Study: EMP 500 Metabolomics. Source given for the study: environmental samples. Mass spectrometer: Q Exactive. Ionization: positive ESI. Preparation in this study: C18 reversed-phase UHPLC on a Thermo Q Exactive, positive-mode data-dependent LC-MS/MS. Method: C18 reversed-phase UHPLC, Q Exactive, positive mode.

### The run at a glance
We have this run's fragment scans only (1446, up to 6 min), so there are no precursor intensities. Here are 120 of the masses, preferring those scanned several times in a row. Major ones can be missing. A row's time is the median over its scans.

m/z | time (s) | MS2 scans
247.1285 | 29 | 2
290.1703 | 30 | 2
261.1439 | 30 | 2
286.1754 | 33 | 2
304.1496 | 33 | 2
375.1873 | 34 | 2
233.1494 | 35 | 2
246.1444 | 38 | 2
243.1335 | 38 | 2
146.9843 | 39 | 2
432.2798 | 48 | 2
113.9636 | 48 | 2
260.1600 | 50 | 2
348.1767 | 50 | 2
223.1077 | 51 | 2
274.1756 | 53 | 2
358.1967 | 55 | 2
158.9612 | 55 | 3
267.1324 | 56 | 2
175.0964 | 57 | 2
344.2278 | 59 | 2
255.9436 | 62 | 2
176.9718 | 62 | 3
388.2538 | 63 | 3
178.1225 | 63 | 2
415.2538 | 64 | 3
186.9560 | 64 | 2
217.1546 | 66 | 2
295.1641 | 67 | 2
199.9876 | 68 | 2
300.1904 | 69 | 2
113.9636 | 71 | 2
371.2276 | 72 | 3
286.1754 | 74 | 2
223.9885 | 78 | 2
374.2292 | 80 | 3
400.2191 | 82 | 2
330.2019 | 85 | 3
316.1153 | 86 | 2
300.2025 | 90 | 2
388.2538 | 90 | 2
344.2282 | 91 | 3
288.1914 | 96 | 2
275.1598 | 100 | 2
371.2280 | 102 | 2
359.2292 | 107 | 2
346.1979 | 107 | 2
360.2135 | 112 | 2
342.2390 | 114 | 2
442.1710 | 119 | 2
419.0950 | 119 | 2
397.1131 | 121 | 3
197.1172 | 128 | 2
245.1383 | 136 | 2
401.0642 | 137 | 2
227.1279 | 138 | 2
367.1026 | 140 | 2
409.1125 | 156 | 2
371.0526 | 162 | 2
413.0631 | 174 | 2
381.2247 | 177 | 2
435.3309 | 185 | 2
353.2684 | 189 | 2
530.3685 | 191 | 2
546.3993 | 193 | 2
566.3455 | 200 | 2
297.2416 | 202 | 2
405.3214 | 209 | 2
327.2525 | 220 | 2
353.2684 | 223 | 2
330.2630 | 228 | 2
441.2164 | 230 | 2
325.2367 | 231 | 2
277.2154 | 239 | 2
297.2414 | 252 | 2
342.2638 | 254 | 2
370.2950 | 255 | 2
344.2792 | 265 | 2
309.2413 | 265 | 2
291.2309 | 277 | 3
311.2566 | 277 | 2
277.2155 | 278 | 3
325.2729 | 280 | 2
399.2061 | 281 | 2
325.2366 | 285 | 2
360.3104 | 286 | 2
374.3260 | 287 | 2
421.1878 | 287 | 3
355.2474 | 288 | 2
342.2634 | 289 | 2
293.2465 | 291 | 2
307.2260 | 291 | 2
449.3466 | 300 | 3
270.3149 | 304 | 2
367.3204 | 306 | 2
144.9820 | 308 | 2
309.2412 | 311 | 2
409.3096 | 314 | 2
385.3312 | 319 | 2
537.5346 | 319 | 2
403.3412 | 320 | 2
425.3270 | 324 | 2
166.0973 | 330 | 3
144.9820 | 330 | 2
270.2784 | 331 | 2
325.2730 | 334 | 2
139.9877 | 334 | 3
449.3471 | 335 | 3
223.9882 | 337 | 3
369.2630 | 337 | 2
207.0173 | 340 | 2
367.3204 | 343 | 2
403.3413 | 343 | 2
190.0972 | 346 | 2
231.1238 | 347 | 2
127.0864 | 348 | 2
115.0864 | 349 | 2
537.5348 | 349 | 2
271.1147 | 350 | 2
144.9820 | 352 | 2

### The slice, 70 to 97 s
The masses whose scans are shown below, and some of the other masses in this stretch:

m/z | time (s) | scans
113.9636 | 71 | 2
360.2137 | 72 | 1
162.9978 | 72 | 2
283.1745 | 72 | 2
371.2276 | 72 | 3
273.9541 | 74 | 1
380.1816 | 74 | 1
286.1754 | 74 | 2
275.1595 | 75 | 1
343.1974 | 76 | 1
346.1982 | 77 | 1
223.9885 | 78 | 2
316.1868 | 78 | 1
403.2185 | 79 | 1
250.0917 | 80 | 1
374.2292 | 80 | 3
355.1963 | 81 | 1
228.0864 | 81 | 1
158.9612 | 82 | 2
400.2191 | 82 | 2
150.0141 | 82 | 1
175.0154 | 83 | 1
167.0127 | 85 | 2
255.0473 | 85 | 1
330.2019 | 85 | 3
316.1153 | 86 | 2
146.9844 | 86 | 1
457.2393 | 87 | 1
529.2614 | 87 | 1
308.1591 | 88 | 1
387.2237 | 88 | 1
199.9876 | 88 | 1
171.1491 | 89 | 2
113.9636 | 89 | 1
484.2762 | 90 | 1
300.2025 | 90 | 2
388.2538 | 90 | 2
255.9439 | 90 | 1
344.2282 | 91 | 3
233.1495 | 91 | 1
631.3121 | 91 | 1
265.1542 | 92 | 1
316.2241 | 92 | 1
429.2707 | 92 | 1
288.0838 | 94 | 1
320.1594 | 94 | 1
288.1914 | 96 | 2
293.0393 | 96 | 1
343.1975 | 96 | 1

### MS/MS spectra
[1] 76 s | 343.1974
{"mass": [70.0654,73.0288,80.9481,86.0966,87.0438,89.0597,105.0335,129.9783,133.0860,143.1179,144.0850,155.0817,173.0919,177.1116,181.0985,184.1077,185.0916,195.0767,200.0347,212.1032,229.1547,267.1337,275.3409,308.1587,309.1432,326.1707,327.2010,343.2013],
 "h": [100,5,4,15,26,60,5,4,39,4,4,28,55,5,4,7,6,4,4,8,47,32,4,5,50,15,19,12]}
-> C15H27N4O5+; most likely C15H26N4O5 as [M+H]+. No structure assigned. Confidence 0.99.
Annotated peaks: 343.2013 = C15H27N4O5+ (precursor); 326.1707 = C15H24N3O5+; 308.1587 = C15H22N3O4+; 267.1337 = C13H19N2O4+; 229.1547 = C11H21N2O3+; 212.1032 = C9H14N3O3+; 195.0767 = C9H11N2O3+; 185.0916 = C8H13N2O3+; 184.1077 = C8H14N3O2+; 177.1116 = C8H17O4+; 173.0919 = C7H13N2O3+; 155.0817 = C7H11N2O2+; 143.1179 = C7H15N2O+; 133.0860 = C6H13O3+; 105.0335 = C7H5O+; 89.0597 = C4H9O2+; 87.0438 = C4H7O2+; 86.0966 = C5H12N+; 73.0288 = C3H5O2+; 70.0654 = C4H8N+

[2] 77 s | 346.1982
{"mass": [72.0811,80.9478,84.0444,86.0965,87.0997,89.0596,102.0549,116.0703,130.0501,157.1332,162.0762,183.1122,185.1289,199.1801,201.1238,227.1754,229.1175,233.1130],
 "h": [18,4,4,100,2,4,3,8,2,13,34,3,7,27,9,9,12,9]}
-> C15H28N3O6+; most likely C15H27N3O6 as [M+H]+. No structure assigned. Confidence 0.94.
Annotated peaks: 233.1130 = C9H17N2O5+; 229.1175 = C10H17N2O4+; 227.1754 = C12H23N2O2+; 201.1238 = C9H17N2O3+; 199.1801 = C11H23N2O+; 185.1289 = C9H17N2O2+; 162.0762 = C6H12NO4+; 157.1332 = C8H17N2O+; 116.0703 = C5H10NO2+; 86.0965 = C5H12N+; 72.0811 = C4H10N+

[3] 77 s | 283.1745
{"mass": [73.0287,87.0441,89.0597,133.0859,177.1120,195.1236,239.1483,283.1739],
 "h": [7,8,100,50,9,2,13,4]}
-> C12H26O7, seen as [M+H]+. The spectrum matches Hexaethylene glycol, OCCOCCOCCOCCOCCOCCO (MSI level 2). Belongs to Organic oxygen compounds > Organooxygen compounds.
Annotated peaks: 283.1739 = C12H27O7+ (precursor); 239.1483 = C10H23O6+; 195.1236 = C8H19O5+ (piece *OCCOCCOCCOCCO); 177.1120 = C8H17O4+ (piece *CCOCCOCCOCCO); 133.0859 = C6H13O3+ (piece *CCOCCOCCO); 89.0597 = C4H9O2+ (piece *CCOCCO); 87.0441 = C4H7O2+

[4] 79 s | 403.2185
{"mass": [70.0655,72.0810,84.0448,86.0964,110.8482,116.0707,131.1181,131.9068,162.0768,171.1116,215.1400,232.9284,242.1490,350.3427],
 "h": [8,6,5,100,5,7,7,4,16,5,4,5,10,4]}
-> The ion is C17H31N4O7+. This ion alone may not settle the call. Confidence 0.94.
Annotated peaks: 242.1490 = C11H20N3O3+; 215.1400 = C10H19N2O3+; 162.0768 = C6H12NO4+; 131.1181 = C6H15N2O+; 116.0707 = C5H10NO2+; 86.0964 = C5H12N+; 84.0448 = C4H6NO+; 72.0810 = C4H10N+; 70.0655 = C4H8N+

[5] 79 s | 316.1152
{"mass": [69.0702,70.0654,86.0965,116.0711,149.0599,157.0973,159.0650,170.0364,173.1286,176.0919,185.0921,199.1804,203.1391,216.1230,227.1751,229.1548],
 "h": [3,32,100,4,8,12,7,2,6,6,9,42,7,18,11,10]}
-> Small ions: 157.0973 C7H13N2O2+, 86.0965 C5H12N+, 70.0654 C4H8N+. Often a marker: 86.0965 (leucine or isoleucine immonium), 70.0654 (proline immonium); isomers are possible. Formula: undetermined. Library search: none.

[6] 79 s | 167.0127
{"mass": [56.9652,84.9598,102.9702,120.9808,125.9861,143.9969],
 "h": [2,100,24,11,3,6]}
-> Reads as inorganic or metal-containing ion. Confidence 0.80.

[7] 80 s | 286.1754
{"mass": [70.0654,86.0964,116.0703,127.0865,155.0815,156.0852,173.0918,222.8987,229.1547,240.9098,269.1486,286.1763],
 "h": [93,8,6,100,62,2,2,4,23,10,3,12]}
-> C13H24N3O4+; most likely C13H23N3O4 as [M+H]+. No structure assigned. Confidence 0.97.
Annotated peaks: 286.1763 = C13H24N3O4+ (precursor); 229.1547 = C11H21N2O3+; 155.0815 = C7H11N2O2+; 127.0865 = C6H11N2O+; 116.0703 = C5H10NO2+; 86.0964 = C5H12N+; 70.0654 = C4H8N+
Chance of each structure for C13H23N3O4 [M+H]+: Gly-Pro-Ile, CCC(C)C(NC(=O)C1CCCN1C(=O)CN)C(=O)O (0.15); Gly-Pro-Leu, CC(C)CC(NC(=O)C1CCCN1C(=O)CN)C(=O)O (0.10); not listed (0.75)

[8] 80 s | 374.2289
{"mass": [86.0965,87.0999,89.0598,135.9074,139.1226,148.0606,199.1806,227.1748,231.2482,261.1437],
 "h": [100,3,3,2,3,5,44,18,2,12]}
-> [M+H]+ of C17H31N3O6; a weak lead is Ile-Ile-Glu, CCC(C)C(N)C(=O)NC(C(=O)NC(CCC(=O)O)C(=O)O)C(C)CC or something close to it. Confidence 0.51.
Annotated peaks: 261.1437 = C11H21N2O5+; 227.1748 = C12H23N2O2+; 199.1806 = C11H23N2O+; 148.0606 = C5H10NO4+; 86.0965 = C5H12N+
Chance of each structure for C17H31N3O6 [M+H]+: Ile-Ile-Glu, CCC(C)C(N)C(=O)NC(C(=O)NC(CCC(=O)O)C(=O)O)C(C)CC (0.16); Leu-Leu-Glu, CC(C)CC(N)C(=O)NC(CC(C)C)C(=O)NC(CCC(=O)O)C(=O)O (0.10); Ile-Leu-Glu, CCC(C)C(N)C(=O)NC(CC(C)C)C(=O)NC(CCC(=O)O)C(=O)O (0.07); Leu-Ile-Glu, CCC(C)C(NC(=O)C(N)CC(C)C)C(=O)NC(CCC(=O)O)C(=O)O (0.05); not listed (0.62)

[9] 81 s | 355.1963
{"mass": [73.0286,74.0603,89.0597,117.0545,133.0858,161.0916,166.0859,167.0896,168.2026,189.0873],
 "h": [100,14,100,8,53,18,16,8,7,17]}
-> C15H31O9+; most likely C15H30O9 as [M+H]+. No structure assigned. Confidence 0.95. Likely class: Carboxylic acids and derivatives.
Annotated peaks: 133.0858 = C6H13O3+; 117.0545 = C5H9O3+; 89.0597 = C4H9O2+; 73.0286 = C3H5O2+
Chance of each structure for C15H30O9 [M+H]+: O=COCCOCCOCCOCCOCCOCCOCCO (in silico) (0.22); not listed (0.78)

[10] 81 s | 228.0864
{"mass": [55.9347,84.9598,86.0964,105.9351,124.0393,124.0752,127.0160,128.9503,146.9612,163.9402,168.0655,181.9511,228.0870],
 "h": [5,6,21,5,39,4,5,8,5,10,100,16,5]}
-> Ion formula probably C10H14NO5+. Confidence 0.74.
Annotated peaks: 228.0870 = C10H14NO5+ (precursor); 168.0655 = C8H10NO3+; 124.0752 = C7H10NO+; 124.0393 = C6H6NO2+

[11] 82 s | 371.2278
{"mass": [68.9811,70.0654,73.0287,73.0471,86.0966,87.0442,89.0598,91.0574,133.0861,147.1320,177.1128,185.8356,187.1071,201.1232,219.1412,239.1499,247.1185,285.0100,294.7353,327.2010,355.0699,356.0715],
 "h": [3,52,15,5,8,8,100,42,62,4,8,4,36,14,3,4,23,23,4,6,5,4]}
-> Small ions: 133.0861 C6H13O3+, 89.0598 C4H9O2+, 87.0442 C4H7O2+, 86.0966 C5H12N+, 73.0287 C3H5O2+, 70.0654 C4H8N+. Often a marker: 133.0861 (polyethylene glycol unit), 89.0598 (polyethylene glycol unit), 70.0654 (proline immonium); isomers are possible. Formula candidates: C17H31N4O5+, score 0.17. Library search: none.

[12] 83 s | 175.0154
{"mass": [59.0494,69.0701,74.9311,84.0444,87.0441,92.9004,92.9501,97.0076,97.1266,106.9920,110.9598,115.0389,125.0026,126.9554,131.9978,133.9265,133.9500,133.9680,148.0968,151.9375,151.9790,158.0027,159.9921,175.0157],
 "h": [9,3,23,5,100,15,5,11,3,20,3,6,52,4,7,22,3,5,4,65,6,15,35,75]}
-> Small ions: 115.0389 C5H7O3+, 87.0441 C4H7O2+, 84.0444 C4H6NO+, 59.0494 C3H7O+. Formula: undetermined. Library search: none.

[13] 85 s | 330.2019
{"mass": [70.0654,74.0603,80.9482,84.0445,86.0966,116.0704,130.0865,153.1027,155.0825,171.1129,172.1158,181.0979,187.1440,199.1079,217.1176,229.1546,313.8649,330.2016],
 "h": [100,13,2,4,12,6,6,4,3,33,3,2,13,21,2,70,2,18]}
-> C15H28N3O5+; most likely C15H27N3O5 as [M+H]+. No structure assigned. Confidence 0.98. Likely class: Carboxylic acids and derivatives.
Annotated peaks: 330.2016 = C15H28N3O5+ (precursor); 229.1546 = C11H21N2O3+; 199.1079 = C9H15N2O3+; 187.1440 = C9H19N2O2+; 171.1129 = C8H15N2O2+; 153.1027 = C8H13N2O+; 130.0865 = C6H12NO2+; 116.0704 = C5H10NO2+; 86.0966 = C5H12N+; 74.0603 = C3H8NO+; 70.0654 = C4H8N+
Chance of each structure for C15H27N3O5 [M+H]+: Thr-Pro-Ile, CCC(C)C(NC(=O)C1CCCN1C(=O)C(N)C(C)O)C(=O)O (0.27); Thr-Pro-Leu, CC(C)CC(NC(=O)C1CCCN1C(=O)C(N)C(C)O)C(=O)O (0.15); not listed (0.58)

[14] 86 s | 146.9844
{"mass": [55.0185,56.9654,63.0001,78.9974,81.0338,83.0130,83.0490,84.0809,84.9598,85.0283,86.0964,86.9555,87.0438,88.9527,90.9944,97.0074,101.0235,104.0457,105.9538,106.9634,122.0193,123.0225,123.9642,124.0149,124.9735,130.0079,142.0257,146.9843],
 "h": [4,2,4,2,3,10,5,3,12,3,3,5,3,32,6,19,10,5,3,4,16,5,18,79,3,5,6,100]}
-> Small ions: 83.0130 C4H3O2+, 55.0185 C3H3O+. Formula: undetermined. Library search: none.

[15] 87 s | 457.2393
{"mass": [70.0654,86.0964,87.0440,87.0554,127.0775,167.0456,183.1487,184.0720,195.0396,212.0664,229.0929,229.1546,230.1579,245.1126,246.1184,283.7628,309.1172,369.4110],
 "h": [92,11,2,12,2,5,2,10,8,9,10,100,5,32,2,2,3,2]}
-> C19H33N6O7+; most likely C19H32N6O7 as [M+H]+. No structure assigned. Confidence 0.99. Likely class: Polypeptides.
Annotated peaks: 245.1126 = C10H17N2O5+; 229.1546 = C11H21N2O3+; 229.0929 = C8H13N4O4+; 212.0664 = C8H10N3O4+; 195.0396 = C8H7N2O4+; 184.0720 = C7H10N3O3+; 167.0456 = C7H7N2O3+; 87.0554 = C3H7N2O+; 86.0964 = C5H12N+; 70.0654 = C4H8N+

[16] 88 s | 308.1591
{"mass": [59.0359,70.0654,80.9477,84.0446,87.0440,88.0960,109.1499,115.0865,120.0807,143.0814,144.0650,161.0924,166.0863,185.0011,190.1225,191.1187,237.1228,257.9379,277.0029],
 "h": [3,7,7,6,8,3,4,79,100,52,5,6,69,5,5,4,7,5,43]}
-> C15H22N3O4+; most likely C15H21N3O4 as [M+H]+. No structure assigned. Confidence 0.94.
Annotated peaks: 237.1228 = C12H17N2O3+; 190.1225 = C12H16NO+; 166.0863 = C9H12NO2+; 161.0924 = C6H13N2O3+; 144.0650 = C6H10NO3+; 143.0814 = C6H11N2O2+; 120.0807 = C8H10N+; 115.0865 = C5H11N2O+; 87.0440 = C4H7O2+; 84.0446 = C4H6NO+; 70.0654 = C4H8N+

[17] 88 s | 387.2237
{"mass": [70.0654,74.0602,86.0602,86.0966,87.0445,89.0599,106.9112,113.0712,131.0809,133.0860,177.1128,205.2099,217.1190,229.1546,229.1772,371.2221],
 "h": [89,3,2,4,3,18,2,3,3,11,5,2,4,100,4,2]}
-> C17H31N4O6+; most likely C17H30N4O6 as [M+H]+. No structure assigned. Confidence 0.94. Likely class: Polypeptides.
Annotated peaks: 229.1546 = C11H21N2O3+; 133.0860 = C6H13O3+; 89.0599 = C4H9O2+; 70.0654 = C4H8N+
Chance of each structure for C17H30N4O6 [M+H]+: CCC(C)C(NC(=O)C1CCCN1C(=O)CNC(=O)C(N)C(C)O)C(=O)O (in silico) (0.08); CC(C)CC(NC(=O)C1CCCN1C(=O)CNC(=O)C(N)C(C)O)C(=O)O (in silico) (0.05); not listed (0.87)

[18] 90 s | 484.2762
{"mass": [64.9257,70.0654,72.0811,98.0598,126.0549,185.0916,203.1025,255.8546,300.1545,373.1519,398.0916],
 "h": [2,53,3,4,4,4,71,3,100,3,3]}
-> C22H38N5O7+; most likely C22H37N5O7 as [M+H]+. No structure assigned. Confidence 0.99. Likely class: Polypeptides.
Annotated peaks: 300.1545 = C13H22N3O5+; 203.1025 = C8H15N2O4+; 126.0549 = C6H8NO2+; 70.0654 = C4H8N+

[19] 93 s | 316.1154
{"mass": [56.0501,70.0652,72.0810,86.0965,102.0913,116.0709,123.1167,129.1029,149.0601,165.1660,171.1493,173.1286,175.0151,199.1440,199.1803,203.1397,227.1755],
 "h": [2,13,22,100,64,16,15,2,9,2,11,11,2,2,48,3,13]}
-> Small ions: 171.1493 C9H19N2O+, 123.1167 C9H15+, 116.0709 C5H10NO2+, 86.0965 C5H12N+, 72.0810 C4H10N+, 70.0652 C4H8N+. Often a marker: 86.0965 (leucine or isoleucine immonium); isomers are possible. Formula: undetermined. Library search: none.

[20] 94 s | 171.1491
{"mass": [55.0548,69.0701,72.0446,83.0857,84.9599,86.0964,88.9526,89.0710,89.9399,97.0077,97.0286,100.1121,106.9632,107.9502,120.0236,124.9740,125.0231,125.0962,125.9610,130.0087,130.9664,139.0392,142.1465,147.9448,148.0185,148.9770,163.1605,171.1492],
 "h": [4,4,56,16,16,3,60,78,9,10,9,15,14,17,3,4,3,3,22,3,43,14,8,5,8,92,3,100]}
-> C9H19N2O+; most likely C9H18N2O as [M+H]+. No structure assigned. Some main peaks are unassigned, so the spectrum may be mixed.

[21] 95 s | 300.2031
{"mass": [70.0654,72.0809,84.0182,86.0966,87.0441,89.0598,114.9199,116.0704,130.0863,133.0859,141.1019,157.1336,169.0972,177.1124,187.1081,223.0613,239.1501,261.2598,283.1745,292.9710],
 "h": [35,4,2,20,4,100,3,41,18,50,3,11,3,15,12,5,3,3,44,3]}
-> The ion is C12H30NO7+. Confidence 1.00. Likely class: Organooxygen compounds.
Annotated peaks: 283.1745 = C12H27O7+; 133.0859 = C6H13O3+; 89.0598 = C4H9O2+

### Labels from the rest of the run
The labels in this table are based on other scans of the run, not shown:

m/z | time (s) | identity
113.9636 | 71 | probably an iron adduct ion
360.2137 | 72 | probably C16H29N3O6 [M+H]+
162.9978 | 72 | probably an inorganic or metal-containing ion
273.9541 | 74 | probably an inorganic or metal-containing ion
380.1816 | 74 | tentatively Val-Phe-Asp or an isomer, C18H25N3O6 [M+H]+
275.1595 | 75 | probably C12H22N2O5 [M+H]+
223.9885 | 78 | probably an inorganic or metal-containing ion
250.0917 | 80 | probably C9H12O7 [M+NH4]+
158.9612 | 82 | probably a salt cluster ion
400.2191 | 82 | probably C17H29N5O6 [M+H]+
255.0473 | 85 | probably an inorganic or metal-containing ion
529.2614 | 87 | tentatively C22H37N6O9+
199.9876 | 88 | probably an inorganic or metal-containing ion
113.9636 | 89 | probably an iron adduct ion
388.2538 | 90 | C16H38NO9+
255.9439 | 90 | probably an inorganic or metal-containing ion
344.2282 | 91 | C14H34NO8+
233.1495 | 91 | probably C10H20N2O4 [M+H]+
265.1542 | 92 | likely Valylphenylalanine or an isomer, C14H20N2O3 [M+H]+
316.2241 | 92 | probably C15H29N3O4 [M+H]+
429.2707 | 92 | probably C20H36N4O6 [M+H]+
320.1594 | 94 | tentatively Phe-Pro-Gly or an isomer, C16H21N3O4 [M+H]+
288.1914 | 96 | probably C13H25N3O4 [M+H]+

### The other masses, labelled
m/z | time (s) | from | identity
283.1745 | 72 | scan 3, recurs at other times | putatively Hexaethylene glycol, C12H26O7 [M+H]+, usually a lab contaminant (perhaps background, or a peak's tail)
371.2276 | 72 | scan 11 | unassigned
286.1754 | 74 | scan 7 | probably C13H23N3O4 [M+H]+
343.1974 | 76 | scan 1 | probably C15H26N4O5 [M+H]+
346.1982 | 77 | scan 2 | probably C15H27N3O6 [M+H]+
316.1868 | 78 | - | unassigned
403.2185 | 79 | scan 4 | probably C17H31N4O7+
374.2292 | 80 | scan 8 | tentatively Ile-Ile-Glu or an isomer, C17H31N3O6 [M+H]+
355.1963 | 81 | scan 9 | probably C15H30O9 [M+H]+
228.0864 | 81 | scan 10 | tentatively C10H14NO5+
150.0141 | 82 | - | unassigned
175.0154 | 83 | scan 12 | unassigned
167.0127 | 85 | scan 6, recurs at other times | probably an inorganic or metal-containing ion (perhaps background, or a peak's tail)
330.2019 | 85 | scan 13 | probably C15H27N3O5 [M+H]+
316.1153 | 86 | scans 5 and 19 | unassigned
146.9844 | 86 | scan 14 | unassigned
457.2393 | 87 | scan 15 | probably C19H32N6O7 [M+H]+
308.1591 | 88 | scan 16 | probably C15H21N3O4 [M+H]+
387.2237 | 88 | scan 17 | probably C17H30N4O6 [M+H]+
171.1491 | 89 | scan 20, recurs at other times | probably C9H18N2O [M+H]+ (the spectrum may be mixed) (perhaps background, or a peak's tail)
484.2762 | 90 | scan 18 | probably C22H37N5O7 [M+H]+
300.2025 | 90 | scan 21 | C12H30NO7+
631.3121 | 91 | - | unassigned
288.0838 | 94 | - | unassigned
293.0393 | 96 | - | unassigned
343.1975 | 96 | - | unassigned